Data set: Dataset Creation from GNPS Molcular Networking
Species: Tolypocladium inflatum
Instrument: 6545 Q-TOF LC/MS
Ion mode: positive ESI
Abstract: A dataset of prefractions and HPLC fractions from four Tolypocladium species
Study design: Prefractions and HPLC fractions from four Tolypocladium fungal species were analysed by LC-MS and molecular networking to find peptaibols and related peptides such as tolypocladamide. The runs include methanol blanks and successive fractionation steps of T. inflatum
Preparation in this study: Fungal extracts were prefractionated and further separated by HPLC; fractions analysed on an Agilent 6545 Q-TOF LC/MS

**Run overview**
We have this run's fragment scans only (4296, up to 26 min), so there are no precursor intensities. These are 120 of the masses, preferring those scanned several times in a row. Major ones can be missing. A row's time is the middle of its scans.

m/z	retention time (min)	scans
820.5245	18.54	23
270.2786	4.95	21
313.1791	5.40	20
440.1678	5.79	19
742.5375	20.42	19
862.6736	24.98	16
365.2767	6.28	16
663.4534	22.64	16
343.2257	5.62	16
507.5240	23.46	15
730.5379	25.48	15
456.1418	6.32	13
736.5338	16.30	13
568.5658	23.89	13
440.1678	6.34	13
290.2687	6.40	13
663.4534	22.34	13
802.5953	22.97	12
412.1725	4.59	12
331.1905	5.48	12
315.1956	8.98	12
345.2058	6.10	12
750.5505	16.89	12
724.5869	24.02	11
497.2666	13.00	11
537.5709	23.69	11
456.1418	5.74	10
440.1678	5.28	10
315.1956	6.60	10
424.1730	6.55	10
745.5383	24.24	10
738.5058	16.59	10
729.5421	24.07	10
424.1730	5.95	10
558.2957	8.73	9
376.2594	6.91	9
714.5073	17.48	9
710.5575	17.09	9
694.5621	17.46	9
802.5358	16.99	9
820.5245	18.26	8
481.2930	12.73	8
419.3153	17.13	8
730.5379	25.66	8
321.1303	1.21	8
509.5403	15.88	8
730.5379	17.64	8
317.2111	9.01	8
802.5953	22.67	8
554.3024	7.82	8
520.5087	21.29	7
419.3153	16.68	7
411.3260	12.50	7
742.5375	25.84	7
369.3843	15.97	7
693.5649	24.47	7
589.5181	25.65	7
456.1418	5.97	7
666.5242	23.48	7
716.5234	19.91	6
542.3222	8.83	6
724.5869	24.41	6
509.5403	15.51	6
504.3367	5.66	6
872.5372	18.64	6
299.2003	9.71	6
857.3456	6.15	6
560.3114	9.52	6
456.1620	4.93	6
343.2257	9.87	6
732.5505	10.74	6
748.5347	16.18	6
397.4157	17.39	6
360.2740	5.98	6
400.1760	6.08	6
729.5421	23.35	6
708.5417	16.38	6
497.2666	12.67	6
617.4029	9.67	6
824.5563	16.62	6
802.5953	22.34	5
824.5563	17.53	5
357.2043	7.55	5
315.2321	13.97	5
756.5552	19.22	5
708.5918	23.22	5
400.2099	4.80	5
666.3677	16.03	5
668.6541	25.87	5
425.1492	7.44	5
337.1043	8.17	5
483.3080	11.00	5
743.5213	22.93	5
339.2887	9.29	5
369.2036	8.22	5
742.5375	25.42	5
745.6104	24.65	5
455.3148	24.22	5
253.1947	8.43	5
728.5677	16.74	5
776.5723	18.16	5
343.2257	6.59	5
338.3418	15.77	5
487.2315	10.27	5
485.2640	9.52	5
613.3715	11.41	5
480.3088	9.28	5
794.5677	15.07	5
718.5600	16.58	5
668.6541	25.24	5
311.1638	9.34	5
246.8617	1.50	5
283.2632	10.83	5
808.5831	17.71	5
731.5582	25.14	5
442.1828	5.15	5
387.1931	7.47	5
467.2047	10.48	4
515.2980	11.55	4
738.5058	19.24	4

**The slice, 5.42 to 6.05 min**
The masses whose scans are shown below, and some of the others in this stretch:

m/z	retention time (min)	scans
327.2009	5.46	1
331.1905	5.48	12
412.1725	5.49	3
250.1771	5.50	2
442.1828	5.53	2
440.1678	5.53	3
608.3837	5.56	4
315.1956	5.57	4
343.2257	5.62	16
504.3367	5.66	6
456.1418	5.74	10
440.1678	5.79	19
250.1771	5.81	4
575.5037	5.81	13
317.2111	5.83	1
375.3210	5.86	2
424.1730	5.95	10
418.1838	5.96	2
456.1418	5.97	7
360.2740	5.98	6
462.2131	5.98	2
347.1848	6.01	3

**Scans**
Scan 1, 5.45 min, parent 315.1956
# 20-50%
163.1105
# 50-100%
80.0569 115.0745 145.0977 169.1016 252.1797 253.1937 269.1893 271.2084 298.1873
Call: Mass differences fit CH2O2 to 269.1893. Fragments with one fitting formula: 169.1016 C13H13+.

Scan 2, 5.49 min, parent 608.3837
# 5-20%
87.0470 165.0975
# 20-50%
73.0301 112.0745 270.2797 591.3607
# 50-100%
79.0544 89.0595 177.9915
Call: Fragments with one fitting formula: 89.0595 C4H9O2+, 79.0544 C6H7+.

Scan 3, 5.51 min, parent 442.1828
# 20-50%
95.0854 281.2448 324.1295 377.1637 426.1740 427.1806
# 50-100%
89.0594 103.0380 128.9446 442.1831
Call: Fragments with one fitting formula: 95.0854 C7H11+, 89.0594 C4H9O2+.

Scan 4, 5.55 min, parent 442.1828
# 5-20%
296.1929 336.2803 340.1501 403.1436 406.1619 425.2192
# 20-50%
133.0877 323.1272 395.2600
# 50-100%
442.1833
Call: Mass differences fit 2 H2O to 406.1619.

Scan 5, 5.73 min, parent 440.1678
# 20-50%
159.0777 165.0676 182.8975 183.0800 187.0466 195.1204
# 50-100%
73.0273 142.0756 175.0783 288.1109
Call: Best ion formula, uncertain: C20H22N7O5+. This scan alone may not settle the call.

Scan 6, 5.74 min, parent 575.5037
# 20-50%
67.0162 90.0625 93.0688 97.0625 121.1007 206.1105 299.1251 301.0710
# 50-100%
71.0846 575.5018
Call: Best ion formula, uncertain: C37H67O4+.

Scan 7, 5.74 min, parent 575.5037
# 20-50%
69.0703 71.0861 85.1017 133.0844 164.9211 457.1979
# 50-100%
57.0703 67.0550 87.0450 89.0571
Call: Best ion formula, uncertain: C37H67O4+.

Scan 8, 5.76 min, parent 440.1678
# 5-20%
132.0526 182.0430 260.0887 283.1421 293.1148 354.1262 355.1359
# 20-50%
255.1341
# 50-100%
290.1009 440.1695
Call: Best ion formula, uncertain: C20H22N7O5+. This scan alone may not settle the call.
Peak assignments:
440.1695: C20H22N7O5+ precursor
293.1148: C15H13N6O+
290.1009: C13H14N4O4+•
260.0887: C10H10N7O2+
Structure candidates for C20H23N7O6 [M+H-H2O]+, most likely first:
5,10-Methylenetetrahydrofolate, Nc1nc2c(c(=O)[nH]1)N1CN(c3ccc(C(=O)NC(CCC(=O)O)C(=O)O)cc3)CC1CN2 0.23
none of these 0.77

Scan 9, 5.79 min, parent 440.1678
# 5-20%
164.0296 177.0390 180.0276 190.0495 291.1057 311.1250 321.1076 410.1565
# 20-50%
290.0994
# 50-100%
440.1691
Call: Best ion formula, uncertain: C20H22N7O5+. This scan alone may not settle the call.
Peak assignments:
440.1691: C20H22N7O5+ precursor
410.1565: C19H20N7O4+
321.1076: C13H15N5O5+•
311.1250: C15H15N6O2+
290.0994: C11H12N7O3+
190.0495: C10H8NO3+
180.0276: C6H4N4O3+•
164.0296: C3H6N3O5+
Structure candidates for C20H23N7O6 [M+H-H2O]+, most likely first:
5,10-Methylenetetrahydrofolate, Nc1nc2c(c(=O)[nH]1)N1CN(c3ccc(C(=O)NC(CCC(=O)O)C(=O)O)cc3)CC1CN2 0.23
none of these 0.77

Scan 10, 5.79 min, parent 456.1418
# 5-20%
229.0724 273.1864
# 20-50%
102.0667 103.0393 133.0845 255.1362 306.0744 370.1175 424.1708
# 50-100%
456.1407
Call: Fragments with one fitting formula: 103.0393 C4H7O3+, 102.0667 C3H8N3O+.

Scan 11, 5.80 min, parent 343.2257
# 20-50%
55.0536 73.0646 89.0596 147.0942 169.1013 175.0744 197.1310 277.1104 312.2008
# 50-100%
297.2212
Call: Best ion formula, uncertain: C22H31O3+. This scan alone may not settle the call.

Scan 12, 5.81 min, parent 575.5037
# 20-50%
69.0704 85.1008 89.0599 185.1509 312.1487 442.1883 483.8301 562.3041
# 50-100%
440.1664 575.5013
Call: Best ion formula, uncertain: C37H67O4+. Much of the strong signal is not assigned to this ion.

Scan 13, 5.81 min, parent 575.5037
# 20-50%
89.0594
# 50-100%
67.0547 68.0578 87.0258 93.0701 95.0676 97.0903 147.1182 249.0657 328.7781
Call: Best ion formula, uncertain: C37H67O4+. This scan alone may not settle the call. Much of the strong signal is not assigned to this ion.

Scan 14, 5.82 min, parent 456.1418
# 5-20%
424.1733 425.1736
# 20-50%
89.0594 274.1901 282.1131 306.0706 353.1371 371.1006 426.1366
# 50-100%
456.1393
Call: Fragments with one fitting formula: 89.0594 C4H9O2+.

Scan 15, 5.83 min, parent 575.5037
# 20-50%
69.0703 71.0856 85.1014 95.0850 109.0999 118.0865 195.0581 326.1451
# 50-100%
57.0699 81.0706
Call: Best ion formula, uncertain: C37H67O4+. Class: Glycerolipids.
Peak assignments:
95.0850: C7H11+
85.1014: C6H13+
81.0706: C6H9+
71.0856: C5H11+
69.0703: C5H9+
57.0699: C4H9+

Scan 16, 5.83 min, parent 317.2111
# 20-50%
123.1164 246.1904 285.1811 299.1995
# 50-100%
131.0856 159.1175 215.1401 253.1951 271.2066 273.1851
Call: Composition C20H29O3+; not identified further.
Peak assignments:
299.1995: C20H27O2+
273.1851: C18H25O2+
271.2066: C19H27O+
253.1951: C19H25+
159.1175: C12H15+
131.0856: C10H11+
123.1164: C9H15+

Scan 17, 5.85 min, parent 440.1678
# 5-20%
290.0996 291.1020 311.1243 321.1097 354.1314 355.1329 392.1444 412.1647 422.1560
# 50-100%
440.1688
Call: Best ion formula, uncertain: C20H22N7O5+.
Peak assignments:
440.1688: C20H22N7O5+ precursor
422.1560: C20H20N7O4+
354.1314: C16H16N7O3+
321.1097: C16H13N6O2+
311.1243: C15H15N6O2+
290.0996: C11H12N7O3+

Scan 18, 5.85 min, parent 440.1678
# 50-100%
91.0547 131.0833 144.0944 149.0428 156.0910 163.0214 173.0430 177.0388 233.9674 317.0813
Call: Best ion formula, uncertain: C20H22N7O5+. This scan alone may not settle the call.
Peak assignments:
173.0430: C5H7N3O4+•
91.0547: C7H7+
Structure candidates for C20H23N7O6 [M+H-H2O]+, most likely first:
5,10-Methylenetetrahydrofolate, Nc1nc2c(c(=O)[nH]1)N1CN(c3ccc(C(=O)NC(CCC(=O)O)C(=O)O)cc3)CC1CN2 0.23
none of these 0.77

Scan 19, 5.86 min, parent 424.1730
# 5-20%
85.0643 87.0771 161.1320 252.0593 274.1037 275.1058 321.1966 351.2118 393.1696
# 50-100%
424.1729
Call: Best ion formula, uncertain: C22H27NNaO6+.

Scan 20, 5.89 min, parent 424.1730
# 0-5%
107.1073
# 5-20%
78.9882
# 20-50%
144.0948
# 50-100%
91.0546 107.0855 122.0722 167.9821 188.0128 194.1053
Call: Fragments with one fitting formula: 107.0855 C8H11+, 91.0546 C7H7+.

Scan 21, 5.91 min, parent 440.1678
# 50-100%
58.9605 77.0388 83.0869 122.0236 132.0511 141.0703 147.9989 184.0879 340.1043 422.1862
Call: Best ion formula, uncertain: C20H22N7O5+. This scan alone may not settle the call.
Peak assignments:
340.1043: C16H14N5O4+
141.0703: C11H9+
122.0236: C6H4NO2+
77.0388: C6H5+
Structure candidates for C20H23N7O6 [M+H-H2O]+, most likely first:
5,10-Methylenetetrahydrofolate, Nc1nc2c(c(=O)[nH]1)N1CN(c3ccc(C(=O)NC(CCC(=O)O)C(=O)O)cc3)CC1CN2 0.23
none of these 0.77

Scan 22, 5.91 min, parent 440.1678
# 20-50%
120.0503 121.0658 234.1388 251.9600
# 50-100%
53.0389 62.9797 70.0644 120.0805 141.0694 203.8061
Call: Best ion formula, uncertain: C20H22N7O5+. This scan alone may not settle the call.

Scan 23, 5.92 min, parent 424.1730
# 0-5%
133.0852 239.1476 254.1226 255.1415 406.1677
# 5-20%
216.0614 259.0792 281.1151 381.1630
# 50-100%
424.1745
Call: Not annotated.

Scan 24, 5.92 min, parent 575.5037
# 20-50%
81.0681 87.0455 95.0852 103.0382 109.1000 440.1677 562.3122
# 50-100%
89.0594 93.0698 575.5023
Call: Best ion formula, uncertain: C37H67O4+.

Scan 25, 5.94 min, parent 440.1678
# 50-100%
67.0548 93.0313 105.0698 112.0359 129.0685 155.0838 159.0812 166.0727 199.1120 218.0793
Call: Best ion formula, uncertain: C20H22N7O5+. This scan alone may not settle the call.
Peak assignments:
218.0793: C8H8N7O+
199.1120: C14H15O+
166.0727: C6H8N5O+
159.0812: C11H11O+
105.0698: C8H9+
93.0313: C4H3N3+•
67.0548: C5H7+
Structure candidates for C20H23N7O6 [M+H-H2O]+, most likely first:
5,10-Methylenetetrahydrofolate, Nc1nc2c(c(=O)[nH]1)N1CN(c3ccc(C(=O)NC(CCC(=O)O)C(=O)O)cc3)CC1CN2 0.23
none of these 0.77

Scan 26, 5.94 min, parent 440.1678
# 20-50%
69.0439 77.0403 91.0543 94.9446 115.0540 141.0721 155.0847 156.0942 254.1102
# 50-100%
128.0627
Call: Best ion formula, uncertain: C20H22N7O5+. This scan alone may not settle the call.
Peak assignments:
156.0942: C12H12+•
155.0847: C12H11+
128.0627: C10H8+•
115.0540: C9H7+
91.0543: C7H7+
69.0439: C3H5N2+
Structure candidates for C20H23N7O6 [M+H-H2O]+, most likely first:
5,10-Methylenetetrahydrofolate, Nc1nc2c(c(=O)[nH]1)N1CN(c3ccc(C(=O)NC(CCC(=O)O)C(=O)O)cc3)CC1CN2 0.23
none of these 0.77

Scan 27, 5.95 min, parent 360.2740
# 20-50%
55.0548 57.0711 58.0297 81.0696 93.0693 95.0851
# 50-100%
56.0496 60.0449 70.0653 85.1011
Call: Best ion formula, uncertain: C19H38NO5+.
Peak assignments:
95.0851: C7H11+
93.0693: C7H9+
85.1011: C6H13+
81.0696: C6H9+
70.0653: C4H8N+
60.0449: C2H6NO+
56.0496: C3H6N+
55.0548: C4H7+

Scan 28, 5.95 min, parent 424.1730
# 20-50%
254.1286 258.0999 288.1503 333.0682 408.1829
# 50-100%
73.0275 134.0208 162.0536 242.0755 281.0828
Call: Not annotated.

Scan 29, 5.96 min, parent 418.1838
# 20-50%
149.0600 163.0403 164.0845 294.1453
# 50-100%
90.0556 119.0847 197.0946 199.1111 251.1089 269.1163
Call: No confident match or formula.

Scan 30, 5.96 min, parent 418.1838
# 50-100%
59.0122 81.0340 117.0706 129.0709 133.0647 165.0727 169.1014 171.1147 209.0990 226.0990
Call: Fragments with one fitting formula: 169.1014 C13H13+, 81.0340 C5H5O+, 59.0122 C2H3O2+.

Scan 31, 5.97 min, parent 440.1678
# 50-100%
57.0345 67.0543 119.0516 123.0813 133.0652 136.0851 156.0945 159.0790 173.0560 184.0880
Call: Best ion formula, uncertain: C20H22N7O5+. This scan alone may not settle the call.
Peak assignments:
184.0880: C13H12O+•
173.0560: C6H9N2O4+
159.0790: C9H9N3+•
133.0652: C9H9O+
123.0813: C8H11O+
67.0543: C5H7+
Structure candidates for C20H23N7O6 [M+H-H2O]+, most likely first:
5,10-Methylenetetrahydrofolate, Nc1nc2c(c(=O)[nH]1)N1CN(c3ccc(C(=O)NC(CCC(=O)O)C(=O)O)cc3)CC1CN2 0.23
none of these 0.77

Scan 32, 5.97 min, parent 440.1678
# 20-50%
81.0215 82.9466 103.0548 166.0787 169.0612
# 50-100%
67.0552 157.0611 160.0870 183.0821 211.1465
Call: Best ion formula, uncertain: C20H22N7O5+. This scan alone may not settle the call.
Peak assignments:
169.0612: C7H9N2O3+
160.0870: C9H10N3+
157.0611: C6H9N2O3+
103.0548: C8H7+
81.0215: C4H3NO+•
67.0552: C5H7+
Structure candidates for C20H23N7O6 [M+H-H2O]+, most likely first:
5,10-Methylenetetrahydrofolate, Nc1nc2c(c(=O)[nH]1)N1CN(c3ccc(C(=O)NC(CCC(=O)O)C(=O)O)cc3)CC1CN2 0.23
none of these 0.77

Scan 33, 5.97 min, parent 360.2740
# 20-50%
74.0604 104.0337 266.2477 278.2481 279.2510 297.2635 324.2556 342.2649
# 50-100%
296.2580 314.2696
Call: Ion C19H38NO5+, likely [M+H]+ of C19H37NO5; structure open.
Peak assignments:
342.2649: C19H36NO4+
314.2696: C18H36NO3+
296.2580: C18H34NO2+
278.2481: C18H32NO+
266.2477: C17H32NO+
104.0337: C3H6NO3+
74.0604: C3H8NO+
Structure candidates for C19H37NO5 [M+H]+, most likely first:
2-amino-3-hydroxy-2-(hydroxymethyl)-12-oxooctadecanoic acid, CCCCCCC(=O)CCCCCCCCC(O)C(N)(CO)C(=O)O 0.43
CCCCCCCCCCCC=CCC(O)C(O)C(N)(CO)C(=O)O (in silico) 0.03
none of these 0.54

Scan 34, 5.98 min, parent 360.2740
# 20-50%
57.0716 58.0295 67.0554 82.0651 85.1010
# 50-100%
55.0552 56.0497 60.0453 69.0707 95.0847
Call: Ion C19H38NO5+, likely [M+H]+ of C19H37NO5; structure open. This scan alone may not settle the call.
Peak assignments:
95.0847: C7H11+
85.1010: C6H13+
82.0651: C5H8N+
69.0707: C5H9+
60.0453: C2H6NO+
58.0295: C2H4NO+
56.0497: C3H6N+
Structure candidates for C19H37NO5 [M+H]+, most likely first:
2-amino-3-hydroxy-2-(hydroxymethyl)-12-oxooctadecanoic acid, CCCCCCC(=O)CCCCCCCCC(O)C(N)(CO)C(=O)O 0.39
none of these 0.61

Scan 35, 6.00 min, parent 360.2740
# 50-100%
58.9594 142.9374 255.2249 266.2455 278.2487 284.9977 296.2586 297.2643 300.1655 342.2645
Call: Best ion formula, uncertain: C19H38NO5+. Much of the strong signal is not assigned to this ion.

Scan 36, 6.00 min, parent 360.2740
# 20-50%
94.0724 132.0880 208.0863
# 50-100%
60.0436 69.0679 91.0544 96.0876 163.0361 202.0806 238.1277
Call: Composition C19H38NO5+; not identified further. This scan alone may not settle the call. Much of the strong signal is not assigned to this ion.

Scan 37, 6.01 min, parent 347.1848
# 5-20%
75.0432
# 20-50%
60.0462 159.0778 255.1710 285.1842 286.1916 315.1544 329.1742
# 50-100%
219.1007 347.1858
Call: Composition C20H27O5+; not identified further. This scan alone may not settle the call.

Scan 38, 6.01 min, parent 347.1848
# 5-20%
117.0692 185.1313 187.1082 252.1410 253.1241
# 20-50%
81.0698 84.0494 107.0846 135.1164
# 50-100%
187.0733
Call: Composition C20H27O5+; not identified further. This scan alone may not settle the call. Much of the strong signal is not assigned to this ion.

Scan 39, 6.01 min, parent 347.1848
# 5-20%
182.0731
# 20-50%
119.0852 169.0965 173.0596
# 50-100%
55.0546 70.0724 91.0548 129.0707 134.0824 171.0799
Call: Best ion formula, uncertain: C20H27O5+. This scan alone may not settle the call.
Peak assignments:
182.0731: C13H10O+•
173.0596: C11H9O2+
171.0799: C12H11O+
129.0707: C10H9+
119.0852: C9H11+
91.0548: C7H7+
55.0546: C4H7+

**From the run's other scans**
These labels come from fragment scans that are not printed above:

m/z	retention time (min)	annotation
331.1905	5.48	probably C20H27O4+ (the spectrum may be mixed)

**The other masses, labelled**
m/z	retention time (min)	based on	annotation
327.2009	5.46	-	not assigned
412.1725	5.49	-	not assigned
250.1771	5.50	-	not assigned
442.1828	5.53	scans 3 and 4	not assigned
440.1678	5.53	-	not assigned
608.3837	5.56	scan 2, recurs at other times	not assigned (perhaps background, or a peak's tail)
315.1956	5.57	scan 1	not assigned
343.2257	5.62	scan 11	tentatively C22H31O3+
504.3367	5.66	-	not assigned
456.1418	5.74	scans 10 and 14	not assigned
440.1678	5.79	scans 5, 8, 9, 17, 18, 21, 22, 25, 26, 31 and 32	tentatively C20H22N7O5+
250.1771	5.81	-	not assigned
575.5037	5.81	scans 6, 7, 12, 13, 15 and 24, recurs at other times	tentatively C37H67O4+ (perhaps background, or a peak's tail)
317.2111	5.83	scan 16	C20H29O3+
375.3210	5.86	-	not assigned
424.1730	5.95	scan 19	tentatively C22H27NNaO6+
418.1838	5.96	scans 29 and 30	not assigned
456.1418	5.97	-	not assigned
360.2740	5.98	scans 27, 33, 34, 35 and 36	probably C19H37NO5 [M+H]+
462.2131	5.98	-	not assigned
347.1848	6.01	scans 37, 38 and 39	probably C20H27O5+